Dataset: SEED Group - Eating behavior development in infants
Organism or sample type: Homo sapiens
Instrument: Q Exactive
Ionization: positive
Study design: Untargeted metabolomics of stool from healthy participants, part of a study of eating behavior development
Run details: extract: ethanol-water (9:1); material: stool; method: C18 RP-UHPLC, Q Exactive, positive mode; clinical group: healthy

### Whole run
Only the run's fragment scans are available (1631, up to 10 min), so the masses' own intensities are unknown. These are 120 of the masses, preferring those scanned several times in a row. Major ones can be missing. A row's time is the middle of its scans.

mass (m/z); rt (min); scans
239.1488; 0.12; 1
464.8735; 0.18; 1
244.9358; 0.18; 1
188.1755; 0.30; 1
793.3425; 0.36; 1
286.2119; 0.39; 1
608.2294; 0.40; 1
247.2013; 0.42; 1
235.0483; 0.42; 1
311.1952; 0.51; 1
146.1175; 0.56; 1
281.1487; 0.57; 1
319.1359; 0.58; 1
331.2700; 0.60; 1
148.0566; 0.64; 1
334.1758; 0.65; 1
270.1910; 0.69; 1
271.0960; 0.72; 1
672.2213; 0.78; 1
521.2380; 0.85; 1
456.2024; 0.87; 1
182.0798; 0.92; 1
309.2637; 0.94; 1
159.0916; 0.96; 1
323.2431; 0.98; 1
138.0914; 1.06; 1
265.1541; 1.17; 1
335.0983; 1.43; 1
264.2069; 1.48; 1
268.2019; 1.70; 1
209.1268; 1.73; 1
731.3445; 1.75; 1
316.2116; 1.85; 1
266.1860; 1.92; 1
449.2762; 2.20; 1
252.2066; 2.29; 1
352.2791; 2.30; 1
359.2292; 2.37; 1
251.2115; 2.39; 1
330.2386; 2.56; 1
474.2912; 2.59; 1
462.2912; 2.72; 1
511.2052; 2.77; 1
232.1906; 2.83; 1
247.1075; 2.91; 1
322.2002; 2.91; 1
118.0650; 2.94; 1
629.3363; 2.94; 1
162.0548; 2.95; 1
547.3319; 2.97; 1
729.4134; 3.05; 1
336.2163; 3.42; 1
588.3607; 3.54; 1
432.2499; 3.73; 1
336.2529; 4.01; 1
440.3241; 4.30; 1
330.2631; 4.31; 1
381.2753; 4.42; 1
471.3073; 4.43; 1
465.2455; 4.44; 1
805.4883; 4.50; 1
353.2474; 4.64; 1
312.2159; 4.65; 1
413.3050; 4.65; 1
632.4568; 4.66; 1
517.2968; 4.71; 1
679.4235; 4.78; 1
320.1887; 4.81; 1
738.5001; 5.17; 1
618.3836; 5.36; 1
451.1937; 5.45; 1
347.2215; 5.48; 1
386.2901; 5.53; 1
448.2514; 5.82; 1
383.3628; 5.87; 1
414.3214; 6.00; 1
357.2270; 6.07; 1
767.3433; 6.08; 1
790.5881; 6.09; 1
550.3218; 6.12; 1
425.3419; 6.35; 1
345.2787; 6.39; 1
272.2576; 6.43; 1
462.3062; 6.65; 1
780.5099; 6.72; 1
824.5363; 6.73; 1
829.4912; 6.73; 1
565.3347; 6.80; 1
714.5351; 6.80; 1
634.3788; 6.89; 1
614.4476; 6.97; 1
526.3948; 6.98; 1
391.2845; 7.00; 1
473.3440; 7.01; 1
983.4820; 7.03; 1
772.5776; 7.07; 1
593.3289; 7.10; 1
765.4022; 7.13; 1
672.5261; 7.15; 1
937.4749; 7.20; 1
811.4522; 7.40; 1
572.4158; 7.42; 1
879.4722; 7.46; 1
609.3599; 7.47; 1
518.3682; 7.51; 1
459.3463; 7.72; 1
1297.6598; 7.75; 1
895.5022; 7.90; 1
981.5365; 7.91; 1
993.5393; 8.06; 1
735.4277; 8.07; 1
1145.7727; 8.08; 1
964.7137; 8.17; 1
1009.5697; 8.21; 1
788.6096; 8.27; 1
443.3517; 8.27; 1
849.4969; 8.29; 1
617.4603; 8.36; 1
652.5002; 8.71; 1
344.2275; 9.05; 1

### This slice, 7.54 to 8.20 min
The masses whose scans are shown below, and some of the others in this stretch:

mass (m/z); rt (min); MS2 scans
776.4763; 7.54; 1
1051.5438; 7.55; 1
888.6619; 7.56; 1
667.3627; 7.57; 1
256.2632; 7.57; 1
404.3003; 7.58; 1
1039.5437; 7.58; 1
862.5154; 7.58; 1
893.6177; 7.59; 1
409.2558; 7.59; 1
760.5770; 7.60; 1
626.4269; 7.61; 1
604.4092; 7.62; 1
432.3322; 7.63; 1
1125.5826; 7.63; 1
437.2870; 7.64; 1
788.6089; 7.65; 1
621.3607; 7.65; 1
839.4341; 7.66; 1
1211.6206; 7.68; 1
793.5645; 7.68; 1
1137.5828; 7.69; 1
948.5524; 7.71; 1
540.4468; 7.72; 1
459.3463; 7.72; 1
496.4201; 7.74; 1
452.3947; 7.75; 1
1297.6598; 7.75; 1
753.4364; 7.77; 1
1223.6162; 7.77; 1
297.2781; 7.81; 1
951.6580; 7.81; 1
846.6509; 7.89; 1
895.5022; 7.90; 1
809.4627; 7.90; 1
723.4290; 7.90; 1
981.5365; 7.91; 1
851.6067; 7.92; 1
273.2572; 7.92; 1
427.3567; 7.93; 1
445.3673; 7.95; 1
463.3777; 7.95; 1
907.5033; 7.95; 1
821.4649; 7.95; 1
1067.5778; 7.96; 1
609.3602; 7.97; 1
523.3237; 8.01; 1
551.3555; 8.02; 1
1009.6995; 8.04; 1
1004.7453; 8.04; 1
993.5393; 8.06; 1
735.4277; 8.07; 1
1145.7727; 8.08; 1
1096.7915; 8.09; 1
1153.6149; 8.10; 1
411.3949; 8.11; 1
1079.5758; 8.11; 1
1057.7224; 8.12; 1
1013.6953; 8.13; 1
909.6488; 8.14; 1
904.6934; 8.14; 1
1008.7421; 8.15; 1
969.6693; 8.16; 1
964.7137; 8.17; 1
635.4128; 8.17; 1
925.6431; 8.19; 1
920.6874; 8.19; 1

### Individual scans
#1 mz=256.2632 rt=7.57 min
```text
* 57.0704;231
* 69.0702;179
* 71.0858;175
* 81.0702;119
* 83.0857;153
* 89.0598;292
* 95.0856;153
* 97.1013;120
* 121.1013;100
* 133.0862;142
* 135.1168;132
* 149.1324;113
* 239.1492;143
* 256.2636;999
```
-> Likely formula C16H33NO ([M+H]+, ion C16H34NO+). Estimated probability 0.76.
Fragment ions:
256.2636 = precursor
135.1168 = C10H15+
97.1013 = C7H13+ loss of C9H21NO
95.0856 = C7H11+
83.0857 = C6H11+ loss of C10H23NO
81.0702 = C6H9+
71.0858 = C5H11+ loss of C11H23NO
69.0702 = C5H9+ loss of C11H25NO
57.0704 = C4H9+ loss of C12H25NO

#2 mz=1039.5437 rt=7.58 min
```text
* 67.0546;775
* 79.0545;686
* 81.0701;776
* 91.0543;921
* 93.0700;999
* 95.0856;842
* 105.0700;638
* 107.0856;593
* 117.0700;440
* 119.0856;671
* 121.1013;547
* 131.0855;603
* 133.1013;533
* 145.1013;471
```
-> By mass alone: 145.1013 C11H13+, 131.0855 C10H11+, 119.0856 C9H11+, 117.0700 C9H9+, 107.0856 C8H11+, 105.0700 C8H9+, 95.0856 C7H11+, 93.0700 C7H9+, 91.0543 C7H7+, 81.0701 C6H9+, 79.0545 C6H7+, 67.0546 C5H7+. Possible markers: 91.0543 (benzyl or tropylium). Formula: undetermined. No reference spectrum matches.

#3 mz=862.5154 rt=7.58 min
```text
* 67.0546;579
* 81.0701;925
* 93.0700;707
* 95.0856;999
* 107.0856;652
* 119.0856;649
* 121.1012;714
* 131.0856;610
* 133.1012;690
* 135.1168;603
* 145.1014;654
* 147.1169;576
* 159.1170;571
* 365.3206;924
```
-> Likely formula C43H72O16 ([M+NH4]+, ion C43H76NO16+). Estimated probability 0.81.
Fragment ions:
365.3206 = C27H41+
159.1170 = C12H15+
147.1169 = C11H15+
145.1014 = C11H13+
135.1168 = C10H15+
131.0856 = C10H11+
119.0856 = C9H11+
107.0856 = C8H11+
95.0856 = C7H11+
93.0700 = C7H9+
81.0701 = C6H9+
67.0546 = C5H7+

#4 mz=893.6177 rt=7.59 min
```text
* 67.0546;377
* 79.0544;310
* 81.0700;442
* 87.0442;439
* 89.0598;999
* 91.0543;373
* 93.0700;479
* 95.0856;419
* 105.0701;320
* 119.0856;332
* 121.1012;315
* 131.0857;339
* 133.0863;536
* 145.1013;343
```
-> By mass alone: 145.1013 C11H13+, 131.0857 C10H11+, 119.0856 C9H11+, 105.0701 C8H9+, 95.0856 C7H11+, 93.0700 C7H9+, 91.0543 C7H7+, 89.0598 C4H9O2+, 87.0442 C4H7O2+, 81.0700 C6H9+, 79.0544 C6H7+, 67.0546 C5H7+. Possible markers: 91.0543 (benzyl or tropylium), 89.0598 (polyethylene glycol unit). Formula: undetermined. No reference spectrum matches.

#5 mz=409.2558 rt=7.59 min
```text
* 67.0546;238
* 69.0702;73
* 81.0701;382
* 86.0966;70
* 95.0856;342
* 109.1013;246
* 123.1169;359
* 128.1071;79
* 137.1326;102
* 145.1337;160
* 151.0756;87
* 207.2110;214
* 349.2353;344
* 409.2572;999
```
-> Mass differences fit C2H4O2 to 349.2353. By mass alone: 145.1337 C7H17N2O+, 137.1326 C10H17+, 128.1071 C7H14NO+, 123.1169 C9H15+, 109.1013 C8H13+, 95.0856 C7H11+, 86.0966 C5H12N+, 81.0701 C6H9+, 69.0702 C5H9+, 67.0546 C5H7+. Possible markers: 86.0966 (leucine or isoleucine immonium). Ranked ion formulas (unconfirmed): C19H33N6O4+, score 0.09. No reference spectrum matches.

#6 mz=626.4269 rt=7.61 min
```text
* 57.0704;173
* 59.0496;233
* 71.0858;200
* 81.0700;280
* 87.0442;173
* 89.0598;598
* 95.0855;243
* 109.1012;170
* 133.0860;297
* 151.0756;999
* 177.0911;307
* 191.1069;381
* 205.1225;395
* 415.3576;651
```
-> Best ion formula, uncertain: C34H60NO9+. Estimated probability 0.63.
Fragment ions:
415.3576 = C28H47O2+
205.1225 = C13H17O2+
191.1069 = C12H15O2+
177.0911 = C11H13O2+
151.0756 = C9H11O2+
109.1012 = C8H13+
95.0855 = C7H11+
87.0442 = C4H7O2+
81.0700 = C6H9+
71.0858 = C5H11+
59.0496 = C3H7O+
57.0704 = C4H9+

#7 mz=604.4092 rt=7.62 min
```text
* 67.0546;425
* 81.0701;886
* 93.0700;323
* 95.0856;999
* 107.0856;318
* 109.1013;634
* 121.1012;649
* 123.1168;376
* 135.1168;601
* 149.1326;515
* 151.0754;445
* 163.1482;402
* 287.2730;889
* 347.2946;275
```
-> Best ion formula, uncertain: C31H58NO10+. Estimated probability 0.56.
Fragment ions:
347.2946 = C23H39O2+
287.2730 = C21H35+
163.1482 = C12H19+
151.0754 = C9H11O2+
149.1326 = C11H17+
135.1168 = C10H15+
123.1168 = C9H15+
109.1013 = C8H13+
107.0856 = C8H11+
95.0856 = C7H11+
93.0700 = C7H9+
81.0701 = C6H9+
67.0546 = C5H7+

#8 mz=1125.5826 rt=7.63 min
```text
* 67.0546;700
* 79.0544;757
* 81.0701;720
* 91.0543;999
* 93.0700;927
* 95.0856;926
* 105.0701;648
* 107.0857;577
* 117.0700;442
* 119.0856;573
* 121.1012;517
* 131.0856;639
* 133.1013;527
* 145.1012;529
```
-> By mass alone: 145.1012 C11H13+, 131.0856 C10H11+, 119.0856 C9H11+, 117.0700 C9H9+, 107.0857 C8H11+, 105.0701 C8H9+, 95.0856 C7H11+, 93.0700 C7H9+, 91.0543 C7H7+, 81.0701 C6H9+, 79.0544 C6H7+, 67.0546 C5H7+. Possible markers: 91.0543 (benzyl or tropylium). Formula: undetermined. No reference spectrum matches.

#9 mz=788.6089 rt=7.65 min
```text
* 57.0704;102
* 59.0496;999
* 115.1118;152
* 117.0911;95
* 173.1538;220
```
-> Likely formula C40H82O13 ([M+NH4]+, ion C40H86NO13+). Estimated probability 0.86. Likely class: Organooxygen compounds.
Candidates for C40H82O13 [M+NH4]+, with the chance of each:
CCCCOCC(C)OCC(C)OCC(C)OCC(C)OCC(C)OCC(C)OCC(C)OCC(C)OCC(C)OCC(C)OCC(C)OCC(C)O 40%
CCCCOC(C)COC(C)COC(C)COC(C)COC(C)COC(C)COC(C)COC(C)COC(C)COC(C)COC(C)COC(C)CO 26%
none of these 34%
Fragment ions:
173.1538 = C10H21O2+
117.0911 = C6H13O2+
115.1118 = C7H15O+
59.0496 = C3H7O+
57.0704 = C4H9+

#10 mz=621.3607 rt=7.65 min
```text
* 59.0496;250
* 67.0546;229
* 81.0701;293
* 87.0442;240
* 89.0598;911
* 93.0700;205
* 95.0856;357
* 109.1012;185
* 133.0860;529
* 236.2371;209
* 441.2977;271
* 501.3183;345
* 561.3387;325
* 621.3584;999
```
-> Mass differences fit C2H4O2 to 561.3387, C6H12O6 to 441.2977. By mass alone: 109.1012 C8H13+, 95.0856 C7H11+, 93.0700 C7H9+, 89.0598 C4H9O2+, 87.0442 C4H7O2+, 81.0701 C6H9+, 67.0546 C5H7+, 59.0496 C3H7O+. Possible markers: 89.0598 (polyethylene glycol unit). Formula: undetermined. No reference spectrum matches.

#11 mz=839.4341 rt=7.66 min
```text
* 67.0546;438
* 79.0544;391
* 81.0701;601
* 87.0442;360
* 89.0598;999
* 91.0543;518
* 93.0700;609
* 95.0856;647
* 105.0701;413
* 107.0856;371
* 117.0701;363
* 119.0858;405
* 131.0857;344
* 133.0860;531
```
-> By mass alone: 131.0857 C10H11+, 119.0858 C9H11+, 117.0701 C9H9+, 107.0856 C8H11+, 105.0701 C8H9+, 95.0856 C7H11+, 93.0700 C7H9+, 91.0543 C7H7+, 89.0598 C4H9O2+, 87.0442 C4H7O2+, 81.0701 C6H9+, 79.0544 C6H7+, 67.0546 C5H7+. Possible markers: 91.0543 (benzyl or tropylium), 89.0598 (polyethylene glycol unit). Formula: undetermined. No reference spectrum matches.

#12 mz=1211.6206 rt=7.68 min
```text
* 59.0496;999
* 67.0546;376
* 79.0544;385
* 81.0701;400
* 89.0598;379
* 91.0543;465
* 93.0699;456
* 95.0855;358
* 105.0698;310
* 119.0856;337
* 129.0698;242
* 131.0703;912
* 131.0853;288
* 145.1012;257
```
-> By mass alone: 145.1012 C11H13+, 131.0853 C10H11+, 131.0703 C6H11O3+, 129.0698 C10H9+, 119.0856 C9H11+, 105.0698 C8H9+, 95.0855 C7H11+, 93.0699 C7H9+, 91.0543 C7H7+, 89.0598 C4H9O2+, 81.0701 C6H9+, 79.0544 C6H7+, 67.0546 C5H7+, 59.0496 C3H7O+. Possible markers: 91.0543 (benzyl or tropylium), 89.0598 (polyethylene glycol unit). Formula: undetermined. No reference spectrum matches.

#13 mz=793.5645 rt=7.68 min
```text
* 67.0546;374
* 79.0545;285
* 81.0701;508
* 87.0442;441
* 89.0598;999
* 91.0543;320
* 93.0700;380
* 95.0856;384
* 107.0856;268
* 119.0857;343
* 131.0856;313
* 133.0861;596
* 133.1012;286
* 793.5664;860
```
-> Comes out with scan 9, and together they fit one molecule, C40H82O13, as [M+NH4]+ there and [M+Na]+ here. So this ion is probably C40H82NaO13+.
Fragment ions:
793.5664 = precursor
131.0856 = C10H11+
119.0857 = C9H11+
107.0856 = C8H11+
95.0856 = C7H11+
93.0700 = C7H9+
91.0543 = C7H7+
89.0598 = C4H9O2+
87.0442 = C4H7O2+
81.0701 = C6H9+
79.0545 = C6H7+
67.0546 = C5H7+

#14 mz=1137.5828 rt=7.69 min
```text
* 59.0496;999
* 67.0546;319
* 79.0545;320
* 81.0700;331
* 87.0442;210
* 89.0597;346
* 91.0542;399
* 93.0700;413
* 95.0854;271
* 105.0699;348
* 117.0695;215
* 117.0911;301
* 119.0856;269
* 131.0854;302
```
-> By mass alone: 131.0854 C10H11+, 119.0856 C9H11+, 117.0911 C6H13O2+, 117.0695 C9H9+, 105.0699 C8H9+, 95.0854 C7H11+, 93.0700 C7H9+, 91.0542 C7H7+, 89.0597 C4H9O2+, 87.0442 C4H7O2+, 81.0700 C6H9+, 79.0545 C6H7+, 67.0546 C5H7+, 59.0496 C3H7O+. Possible markers: 91.0542 (benzyl or tropylium), 89.0597 (polyethylene glycol unit). Formula: undetermined. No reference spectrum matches.

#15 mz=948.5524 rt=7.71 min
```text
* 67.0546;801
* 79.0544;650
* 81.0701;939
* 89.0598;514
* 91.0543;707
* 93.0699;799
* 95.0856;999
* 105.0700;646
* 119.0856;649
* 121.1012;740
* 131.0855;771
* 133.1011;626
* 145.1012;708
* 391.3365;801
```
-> Likely formula C47H78O18 ([M+NH4]+, ion C47H82NO18+). Estimated probability 0.81.
Fragment ions:
391.3365 = C29H43+
145.1012 = C11H13+
131.0855 = C10H11+
119.0856 = C9H11+
105.0700 = C8H9+
95.0856 = C7H11+
93.0699 = C7H9+
91.0543 = C7H7+
89.0598 = C4H9O2+
81.0701 = C6H9+
79.0544 = C6H7+
67.0546 = C5H7+

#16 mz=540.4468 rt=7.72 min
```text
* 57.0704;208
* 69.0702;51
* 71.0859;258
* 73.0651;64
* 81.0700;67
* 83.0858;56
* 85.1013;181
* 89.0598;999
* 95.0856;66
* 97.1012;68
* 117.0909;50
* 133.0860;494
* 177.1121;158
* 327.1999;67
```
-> [M+NH4]+ of C28H58O8; a weak lead is CCCCCCCCCCCCCCOCCOCCOCCOCCOCCOCCOCCO or something close to it. Estimated probability 0.52. Likely class: Organooxygen compounds.
Fragment ions:
327.1999 = C14H31O8+
117.0909 = C6H13O2+
97.1012 = C7H13+
95.0856 = C7H11+
85.1013 = C6H13+
83.0858 = C6H11+
81.0700 = C6H9+
73.0651 = C4H9O+
71.0859 = C5H11+
69.0702 = C5H9+
57.0704 = C4H9+

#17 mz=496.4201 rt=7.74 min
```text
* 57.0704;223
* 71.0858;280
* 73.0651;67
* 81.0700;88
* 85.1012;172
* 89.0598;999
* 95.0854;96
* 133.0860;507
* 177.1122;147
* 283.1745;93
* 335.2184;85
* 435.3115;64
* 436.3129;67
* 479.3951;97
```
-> [M+NH4]+ of C26H54O7; a weak lead is 3,6,9,12,15,18-Hexaoxadotriacontan-1-ol, CCCCCCCCCCCCCCOCCOCCOCCOCCOCCOCCO or something close to it. Estimated probability 0.56. Likely class: Organooxygen compounds.
Fragment ions:
479.3951 = C26H55O7+ loss of NH3
283.1745 = C12H27O7+
95.0854 = C7H11+
85.1012 = C6H13+
81.0700 = C6H9+
73.0651 = C4H9O+
71.0858 = C5H11+
57.0704 = C4H9+

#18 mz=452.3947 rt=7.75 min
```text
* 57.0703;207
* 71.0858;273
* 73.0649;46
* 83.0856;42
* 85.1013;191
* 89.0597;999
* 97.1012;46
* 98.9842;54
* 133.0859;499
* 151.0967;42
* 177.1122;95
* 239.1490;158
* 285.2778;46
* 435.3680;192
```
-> [M+NH4]+ of C24H50O6; a weak lead is CCCCCCCCCCCCCCOCCOCCOCCOCCOCCO or something close to it. Estimated probability 0.55. Likely class: Organooxygen compounds.
Fragment ions:
435.3680 = C24H51O6+ loss of NH3
239.1490 = C10H23O6+
151.0967 = C6H15O4+
97.1012 = C7H13+
85.1013 = C6H13+
83.0856 = C6H11+
73.0649 = C4H9O+
71.0858 = C5H11+
57.0703 = C4H9+

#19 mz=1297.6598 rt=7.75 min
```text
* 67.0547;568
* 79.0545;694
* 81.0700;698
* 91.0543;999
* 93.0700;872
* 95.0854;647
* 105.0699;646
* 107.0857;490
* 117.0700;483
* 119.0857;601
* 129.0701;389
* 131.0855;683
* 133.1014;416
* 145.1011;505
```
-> By mass alone: 145.1011 C11H13+, 131.0855 C10H11+, 129.0701 C10H9+, 119.0857 C9H11+, 117.0700 C9H9+, 107.0857 C8H11+, 105.0699 C8H9+, 95.0854 C7H11+, 93.0700 C7H9+, 91.0543 C7H7+, 81.0700 C6H9+, 79.0545 C6H7+, 67.0547 C5H7+. Possible markers: 91.0543 (benzyl or tropylium). Formula: undetermined. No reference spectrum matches.

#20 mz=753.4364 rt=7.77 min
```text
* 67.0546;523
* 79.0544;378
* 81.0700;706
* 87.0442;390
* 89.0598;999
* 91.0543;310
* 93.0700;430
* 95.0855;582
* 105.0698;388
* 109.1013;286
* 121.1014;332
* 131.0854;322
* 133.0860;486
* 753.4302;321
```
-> By mass alone: 131.0854 C10H11+, 109.1013 C8H13+, 105.0698 C8H9+, 95.0855 C7H11+, 93.0700 C7H9+, 91.0543 C7H7+, 89.0598 C4H9O2+, 87.0442 C4H7O2+, 81.0700 C6H9+, 79.0544 C6H7+, 67.0546 C5H7+. Possible markers: 91.0543 (benzyl or tropylium), 89.0598 (polyethylene glycol unit). Formula: undetermined. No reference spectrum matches.

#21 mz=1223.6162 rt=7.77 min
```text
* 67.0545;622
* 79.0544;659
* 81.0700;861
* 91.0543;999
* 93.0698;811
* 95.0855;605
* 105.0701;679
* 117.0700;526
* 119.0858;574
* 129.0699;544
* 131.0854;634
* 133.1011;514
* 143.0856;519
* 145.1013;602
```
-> Best ion formula, uncertain: C60H96NaO24+. Estimated probability 0.58.
Candidates for C60H96O24 [M+Na]+, with the chance of each:
CC=C(C)C(=O)OC1CC(C)(C)CC2C3=CCC4C5(C)CCC(OC6OC(C(=O)O)C(OC7OC(CO)C(O)C(O)C7OC7OC(CC)C(O)C(O)C7O)C(O)C6OC6OC(C)C(O)C(O)C6O)C(C)(C)C5CCC4(C)C3(C)CC(O)C12CO 18%
none of these 82%
Fragment ions:
145.1013 = C11H13+
143.0856 = C11H11+
131.0854 = C10H11+
129.0699 = C10H9+
119.0858 = C9H11+
117.0700 = C9H9+
105.0701 = C8H9+
95.0855 = C7H11+
93.0698 = C7H9+
91.0543 = C7H7+
81.0700 = C6H9+
79.0544 = C6H7+
67.0545 = C5H7+

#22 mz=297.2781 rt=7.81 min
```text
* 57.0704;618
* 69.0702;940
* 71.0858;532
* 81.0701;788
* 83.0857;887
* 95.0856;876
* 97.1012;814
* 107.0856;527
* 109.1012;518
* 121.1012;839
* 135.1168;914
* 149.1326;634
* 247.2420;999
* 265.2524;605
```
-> A weak lead: FA 18:1 methyl ester, C19H36O2, [M+H]+. Estimated probability 0.65.
Fragment ions:
265.2524 = C18H33O+ loss of CH4O
247.2420 = C18H31+
149.1326 = C11H17+
135.1168 = C10H15+
109.1012 = C8H13+ loss of C11H24O2
107.0856 = C8H11+
97.1012 = C7H13+
95.0856 = C7H11+
83.0857 = C6H11+
81.0701 = C6H9+
71.0858 = C5H11+
69.0702 = C5H9+
57.0704 = C4H9+

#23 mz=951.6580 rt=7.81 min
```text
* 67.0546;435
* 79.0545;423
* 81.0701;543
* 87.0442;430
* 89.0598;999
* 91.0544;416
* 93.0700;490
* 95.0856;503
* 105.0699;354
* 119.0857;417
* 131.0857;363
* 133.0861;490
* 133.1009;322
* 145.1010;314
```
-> By mass alone: 145.1010 C11H13+, 131.0857 C10H11+, 119.0857 C9H11+, 105.0699 C8H9+, 95.0856 C7H11+, 93.0700 C7H9+, 91.0544 C7H7+, 89.0598 C4H9O2+, 87.0442 C4H7O2+, 81.0701 C6H9+, 79.0545 C6H7+, 67.0546 C5H7+. Possible markers: 91.0544 (benzyl or tropylium), 89.0598 (polyethylene glycol unit). Formula: undetermined. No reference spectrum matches.

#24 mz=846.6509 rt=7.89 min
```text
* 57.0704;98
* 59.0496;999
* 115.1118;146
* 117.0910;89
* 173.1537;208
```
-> By mass alone: 117.0910 C6H13O2+, 115.1118 C7H15O+, 59.0496 C3H7O+, 57.0704 C4H9+. Formula: undetermined. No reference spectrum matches.

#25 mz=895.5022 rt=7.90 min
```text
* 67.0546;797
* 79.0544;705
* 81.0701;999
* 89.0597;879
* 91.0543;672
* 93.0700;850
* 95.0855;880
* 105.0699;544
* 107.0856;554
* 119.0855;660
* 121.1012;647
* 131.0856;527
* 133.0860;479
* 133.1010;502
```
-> By mass alone: 131.0856 C10H11+, 119.0855 C9H11+, 107.0856 C8H11+, 105.0699 C8H9+, 95.0855 C7H11+, 93.0700 C7H9+, 91.0543 C7H7+, 89.0597 C4H9O2+, 81.0701 C6H9+, 79.0544 C6H7+, 67.0546 C5H7+. Possible markers: 91.0543 (benzyl or tropylium), 89.0597 (polyethylene glycol unit). Formula: undetermined. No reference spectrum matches.

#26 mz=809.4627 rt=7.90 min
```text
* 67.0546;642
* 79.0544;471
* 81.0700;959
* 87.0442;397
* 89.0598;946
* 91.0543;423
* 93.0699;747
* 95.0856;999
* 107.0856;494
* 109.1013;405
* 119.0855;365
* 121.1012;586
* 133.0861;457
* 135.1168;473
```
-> By mass alone: 135.1168 C10H15+, 119.0855 C9H11+, 109.1013 C8H13+, 107.0856 C8H11+, 95.0856 C7H11+, 93.0699 C7H9+, 91.0543 C7H7+, 89.0598 C4H9O2+, 87.0442 C4H7O2+, 81.0700 C6H9+, 79.0544 C6H7+, 67.0546 C5H7+. Possible markers: 91.0543 (benzyl or tropylium), 89.0598 (polyethylene glycol unit). Formula: undetermined. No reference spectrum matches.

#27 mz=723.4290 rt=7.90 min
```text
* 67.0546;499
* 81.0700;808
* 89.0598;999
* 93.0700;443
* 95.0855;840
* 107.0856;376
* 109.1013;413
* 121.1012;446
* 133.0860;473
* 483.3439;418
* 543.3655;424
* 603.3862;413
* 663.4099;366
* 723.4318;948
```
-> Best ion formula, uncertain: C39H63O12+. This scan alone may not settle the call. Estimated probability 0.74.
Fragment ions:
723.4318 = precursor
663.4099 = C37H59O10+ loss of C2H4O2
603.3862 = C35H55O8+ loss of C4H8O4
543.3655 = C33H51O6+ loss of C6H12O6
109.1013 = C8H13+
107.0856 = C8H11+
95.0855 = C7H11+
93.0700 = C7H9+
89.0598 = C4H9O2+
81.0700 = C6H9+
67.0546 = C5H7+

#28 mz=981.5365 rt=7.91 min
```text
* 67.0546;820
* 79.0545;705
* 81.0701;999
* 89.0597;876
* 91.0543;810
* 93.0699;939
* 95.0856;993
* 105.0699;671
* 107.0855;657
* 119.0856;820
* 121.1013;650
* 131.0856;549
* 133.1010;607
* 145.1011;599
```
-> By mass alone: 145.1011 C11H13+, 131.0856 C10H11+, 119.0856 C9H11+, 107.0855 C8H11+, 105.0699 C8H9+, 95.0856 C7H11+, 93.0699 C7H9+, 91.0543 C7H7+, 89.0597 C4H9O2+, 81.0701 C6H9+, 79.0545 C6H7+, 67.0546 C5H7+. Possible markers: 91.0543 (benzyl or tropylium), 89.0597 (polyethylene glycol unit). Formula: undetermined. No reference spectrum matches.

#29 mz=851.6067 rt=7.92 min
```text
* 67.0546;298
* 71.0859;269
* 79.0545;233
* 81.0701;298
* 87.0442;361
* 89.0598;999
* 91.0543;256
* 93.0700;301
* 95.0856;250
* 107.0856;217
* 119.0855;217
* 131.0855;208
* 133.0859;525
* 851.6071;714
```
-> By mass alone: 131.0855 C10H11+, 119.0855 C9H11+, 107.0856 C8H11+, 95.0856 C7H11+, 93.0700 C7H9+, 91.0543 C7H7+, 89.0598 C4H9O2+, 87.0442 C4H7O2+, 81.0701 C6H9+, 79.0545 C6H7+, 71.0859 C5H11+, 67.0546 C5H7+. Possible markers: 91.0543 (benzyl or tropylium), 89.0598 (polyethylene glycol unit). Formula: undetermined. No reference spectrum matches.

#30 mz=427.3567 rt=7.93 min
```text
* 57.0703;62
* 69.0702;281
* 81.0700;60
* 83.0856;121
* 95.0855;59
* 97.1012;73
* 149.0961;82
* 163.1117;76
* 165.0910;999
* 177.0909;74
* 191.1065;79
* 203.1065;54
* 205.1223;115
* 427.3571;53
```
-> Likely formula C29H46O2 ([M+H]+, ion C29H47O2+). Estimated probability 0.85. Likely class: Prenol lipids.
Candidates for C29H46O2 [M+H]+, with the chance of each:
CC(C)=CCCC(C)=CCCC(C)CCCC1(C)CCc2c(C)c(O)c(C)c(C)c2O1 49%
none of these 51%
Fragment ions:
427.3571 = precursor
205.1223 = C13H17O2+
203.1065 = C13H15O2+
191.1065 = C12H15O2+
177.0909 = C11H13O2+
165.0910 = C10H13O2+
163.1117 = C11H15O+
149.0961 = C10H13O+
97.1012 = C7H13+
95.0855 = C7H11+
83.0856 = C6H11+
81.0700 = C6H9+
69.0702 = C5H9+
57.0703 = C4H9+

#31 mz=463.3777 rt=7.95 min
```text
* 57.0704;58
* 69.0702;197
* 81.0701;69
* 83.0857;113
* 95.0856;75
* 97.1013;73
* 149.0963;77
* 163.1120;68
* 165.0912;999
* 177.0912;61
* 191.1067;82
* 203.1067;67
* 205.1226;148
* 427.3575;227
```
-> [M+H]+ of C29H50O4; a weak lead is Cc1c(C)c2c(c(C)c1O)CCC(C)(CCCC(C)CCCC(C)(O)CCCC(C)(C)O)O2 or something close to it. Estimated probability 0.51. Likely class: Prenol lipids.
Candidates for C29H50O4 [M+H]+, with the chance of each:
Cc1c(C)c2c(c(C)c1O)CCC(C)(CCCC(C)CCCC(C)(O)CCCC(C)(C)O)O2 15%
Cc1c(C)c2c(c(C)c1O)CCC(C)(CCCC(C)CC(O)CC(C)CCCC(C)(C)O)O2 5%
none of these 80%
Fragment ions:
427.3575 = C29H47O2+ loss of 2 H2O
205.1226 = C13H17O2+
203.1067 = C13H15O2+
191.1067 = C12H15O2+
177.0912 = C11H13O2+
165.0912 = C10H13O2+
163.1120 = C11H15O+
149.0963 = C10H13O+
97.1013 = C7H13+
95.0856 = C7H11+
83.0857 = C6H11+
81.0701 = C6H9+
69.0702 = C5H9+
57.0704 = C4H9+

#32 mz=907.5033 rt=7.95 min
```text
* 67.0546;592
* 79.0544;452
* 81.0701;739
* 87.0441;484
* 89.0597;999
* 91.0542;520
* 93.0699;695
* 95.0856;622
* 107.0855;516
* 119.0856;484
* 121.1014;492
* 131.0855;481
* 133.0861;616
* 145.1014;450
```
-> By mass alone: 145.1014 C11H13+, 131.0855 C10H11+, 119.0856 C9H11+, 107.0855 C8H11+, 95.0856 C7H11+, 93.0699 C7H9+, 91.0542 C7H7+, 89.0597 C4H9O2+, 87.0441 C4H7O2+, 81.0701 C6H9+, 79.0544 C6H7+, 67.0546 C5H7+. Possible markers: 91.0542 (benzyl or tropylium), 89.0597 (polyethylene glycol unit). Formula: undetermined. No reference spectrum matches.

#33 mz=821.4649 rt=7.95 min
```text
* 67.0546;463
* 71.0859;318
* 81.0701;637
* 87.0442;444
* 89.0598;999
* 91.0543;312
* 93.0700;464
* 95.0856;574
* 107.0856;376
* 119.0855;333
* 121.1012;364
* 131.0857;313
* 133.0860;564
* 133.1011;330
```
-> By mass alone: 131.0857 C10H11+, 119.0855 C9H11+, 107.0856 C8H11+, 95.0856 C7H11+, 93.0700 C7H9+, 91.0543 C7H7+, 89.0598 C4H9O2+, 87.0442 C4H7O2+, 81.0701 C6H9+, 71.0859 C5H11+, 67.0546 C5H7+. Possible markers: 91.0543 (benzyl or tropylium), 89.0598 (polyethylene glycol unit). Formula: undetermined. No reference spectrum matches.

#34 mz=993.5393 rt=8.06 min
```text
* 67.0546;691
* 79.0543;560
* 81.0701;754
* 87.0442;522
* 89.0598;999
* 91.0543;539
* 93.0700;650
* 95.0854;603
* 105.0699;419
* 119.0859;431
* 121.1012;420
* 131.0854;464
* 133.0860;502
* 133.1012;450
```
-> C52H81O18+ fits the precursor's mass; [M+H]+ of C52H80O18. Structure not assigned.
Fragment ions:
131.0854 = C10H11+
119.0859 = C9H11+
105.0699 = C8H9+
95.0854 = C7H11+
93.0700 = C7H9+
91.0543 = C7H7+
89.0598 = C4H9O2+
87.0442 = C4H7O2+
81.0701 = C6H9+
79.0543 = C6H7+
67.0546 = C5H7+

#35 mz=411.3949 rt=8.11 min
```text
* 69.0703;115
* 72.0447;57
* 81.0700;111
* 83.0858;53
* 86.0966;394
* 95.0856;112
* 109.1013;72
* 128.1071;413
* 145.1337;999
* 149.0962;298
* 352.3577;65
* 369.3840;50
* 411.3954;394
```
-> Likely formula C25H50N2O2 ([M+H]+, ion C25H51N2O2+). Estimated probability 0.94.
Candidates for C25H50N2O2 [M+H]+, with the chance of each:
CCCCCCCCCCCCCCCCCC(=O)NCCCCCNC(C)=O (in silico) 21%
none of these 79%
Fragment ions:
411.3954 = precursor
369.3840 = C23H49N2O+ loss of C2H2O
352.3577 = C23H46NO+ loss of C2H5NO
149.0962 = C10H13O+
145.1337 = C7H17N2O+
128.1071 = C7H14NO+
109.1013 = C8H13+
95.0856 = C7H11+
86.0966 = C5H12N+
83.0858 = C6H11+
81.0700 = C6H9+
72.0447 = C3H6NO+
69.0703 = C5H9+

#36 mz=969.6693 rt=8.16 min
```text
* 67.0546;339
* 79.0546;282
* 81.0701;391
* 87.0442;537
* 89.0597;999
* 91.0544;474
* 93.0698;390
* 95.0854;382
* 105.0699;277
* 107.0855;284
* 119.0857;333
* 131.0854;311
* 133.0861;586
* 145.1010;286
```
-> Likely formula C48H98O17 ([M+Na]+, ion C48H98NaO17+). Another ion of the same compound would help confirm this. Estimated probability 0.90.
Fragment ions:
145.1010 = C11H13+
131.0854 = C10H11+
119.0857 = C9H11+
107.0855 = C8H11+
105.0699 = C8H9+
95.0854 = C7H11+
93.0698 = C7H9+
91.0544 = C7H7+
89.0597 = C4H9O2+
87.0442 = C4H7O2+
81.0701 = C6H9+
79.0546 = C6H7+
67.0546 = C5H7+

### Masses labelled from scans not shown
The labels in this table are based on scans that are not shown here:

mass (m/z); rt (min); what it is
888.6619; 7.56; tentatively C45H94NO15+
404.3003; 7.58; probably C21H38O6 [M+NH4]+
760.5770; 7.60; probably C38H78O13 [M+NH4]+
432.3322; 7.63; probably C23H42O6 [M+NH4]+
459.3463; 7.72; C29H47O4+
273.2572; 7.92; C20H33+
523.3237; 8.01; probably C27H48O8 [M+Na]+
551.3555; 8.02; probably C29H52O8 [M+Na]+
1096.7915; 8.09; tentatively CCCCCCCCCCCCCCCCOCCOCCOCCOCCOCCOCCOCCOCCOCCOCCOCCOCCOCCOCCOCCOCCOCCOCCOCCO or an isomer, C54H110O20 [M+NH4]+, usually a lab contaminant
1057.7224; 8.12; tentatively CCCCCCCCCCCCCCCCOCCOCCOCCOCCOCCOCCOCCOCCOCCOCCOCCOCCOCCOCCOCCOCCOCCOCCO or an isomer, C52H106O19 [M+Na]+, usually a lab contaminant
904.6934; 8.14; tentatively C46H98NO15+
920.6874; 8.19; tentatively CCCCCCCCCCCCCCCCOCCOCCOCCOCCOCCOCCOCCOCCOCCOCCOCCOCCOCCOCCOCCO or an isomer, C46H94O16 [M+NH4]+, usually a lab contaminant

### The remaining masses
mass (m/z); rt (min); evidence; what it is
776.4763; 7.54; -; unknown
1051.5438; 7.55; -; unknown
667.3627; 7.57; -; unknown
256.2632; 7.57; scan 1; probably C16H33NO [M+H]+
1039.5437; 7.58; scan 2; unknown
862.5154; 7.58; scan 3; probably C43H72O16 [M+NH4]+
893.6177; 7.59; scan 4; unknown
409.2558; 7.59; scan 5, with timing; probably [M+Na]+ of the molecule that gives 404.3003 (C21H38O6)
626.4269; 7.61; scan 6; tentatively C34H60NO9+
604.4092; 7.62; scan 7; tentatively C31H58NO10+
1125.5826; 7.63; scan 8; unknown
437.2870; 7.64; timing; probably [M+Na]+ of the molecule that gives 432.3322 (C23H42O6)
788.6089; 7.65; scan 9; probably C40H82O13 [M+NH4]+
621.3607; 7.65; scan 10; unknown
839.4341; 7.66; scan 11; unknown
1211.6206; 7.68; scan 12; unknown
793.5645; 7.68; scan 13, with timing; probably [M+Na]+ of the molecule that gives 788.6089 (C40H82O13)
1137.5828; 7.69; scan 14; unknown
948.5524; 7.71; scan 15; probably C47H78O18 [M+NH4]+
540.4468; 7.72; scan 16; tentatively CCCCCCCCCCCCCCOCCOCCOCCOCCOCCOCCOCCO or an isomer, C28H58O8 [M+NH4]+, usually a lab contaminant
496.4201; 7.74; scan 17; tentatively 3,6,9,12,15,18-Hexaoxadotriacontan-1-ol or an isomer, C26H54O7 [M+NH4]+, usually a lab contaminant
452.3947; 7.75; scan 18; tentatively CCCCCCCCCCCCCCOCCOCCOCCOCCOCCO or an isomer, C24H50O6 [M+NH4]+, usually a lab contaminant
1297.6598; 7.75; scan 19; unknown
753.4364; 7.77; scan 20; unknown
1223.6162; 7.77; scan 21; tentatively C60H96NaO24+
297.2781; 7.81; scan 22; tentatively FA 18:1 methyl ester, C19H36O2 [M+H]+
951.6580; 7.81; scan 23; unknown
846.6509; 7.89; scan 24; unknown
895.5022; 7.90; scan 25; unknown
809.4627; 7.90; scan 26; unknown
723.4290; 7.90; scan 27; tentatively C39H63O12+
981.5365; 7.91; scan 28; unknown
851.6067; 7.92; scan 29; unknown
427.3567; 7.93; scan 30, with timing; probably [M+H-2H2O]+ of the molecule that gives 463.3777 (C29H50O4)
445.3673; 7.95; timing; probably [M+H-H2O]+ of the molecule that gives 463.3777 (C29H50O4)
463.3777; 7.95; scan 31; tentatively Cc1c(C)c2c(c(C)c1O)CCC(C)(CCCC(C)CCCC(C)(O)CCCC(C)(C)O)O2 or an isomer, C29H50O4 [M+H]+
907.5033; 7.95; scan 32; unknown
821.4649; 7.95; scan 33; unknown
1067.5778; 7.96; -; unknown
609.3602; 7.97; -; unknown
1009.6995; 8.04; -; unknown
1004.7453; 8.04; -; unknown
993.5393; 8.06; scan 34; probably C52H80O18 [M+H]+
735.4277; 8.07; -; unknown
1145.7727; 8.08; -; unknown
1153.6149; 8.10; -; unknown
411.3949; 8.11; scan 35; probably C25H50N2O2 [M+H]+
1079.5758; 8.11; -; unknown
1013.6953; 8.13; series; probably an ethoxylated polymer, one of a series with steps of C2H4O
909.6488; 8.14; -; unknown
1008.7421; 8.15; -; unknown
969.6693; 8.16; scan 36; probably C48H98O17 [M+Na]+, in a PEG-type series, so probably a contaminant
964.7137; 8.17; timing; probably [M+NH4]+ of the molecule that gives 969.6693 (C48H98O17), in a PEG-type series, so probably a contaminant
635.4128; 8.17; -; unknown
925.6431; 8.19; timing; probably [M+Na]+ of the molecule that gives 920.6874 (C46H94O16), usually a lab contaminant

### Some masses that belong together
- At 7.58 min, 2 masses probably come from one molecule, C21H38O6: 404.3003 [M+NH4]+ and 409.2558 [M+Na]+.
- At 7.63 min, 2 masses probably come from one molecule, C23H42O6: 432.3322 [M+NH4]+ and 437.2870 [M+Na]+.
- At 7.65 min, 2 masses probably come from one molecule, C40H82O13: 788.6089 [M+NH4]+ and 793.5645 [M+Na]+.
- At 7.95 min, 3 masses probably come from one molecule, tentatively Cc1c(C)c2c(c(C)c1O)CCC(C)(CCCC(C)CCCC(C)(O)CCCC(C)(C)O)O2 or an isomer (C29H50O4): 463.3777 [M+H]+, 445.3673 [M+H-H2O]+ and 427.3567 [M+H-2H2O]+.
- At 8.16 min, 2 masses probably come from one molecule, C48H98O17, in a PEG-type series, so probably a contaminant: 969.6693 [M+Na]+ and 964.7137 [M+NH4]+.
- At 8.19 min, 2 masses probably come from one molecule, tentatively CCCCCCCCCCCCCCCCOCCOCCOCCOCCOCCOCCOCCOCCOCCOCCOCCOCCOCCOCCOCCO or an isomer (C46H94O16), usually a lab contaminant: 920.6874 [M+NH4]+ and 925.6431 [M+Na]+.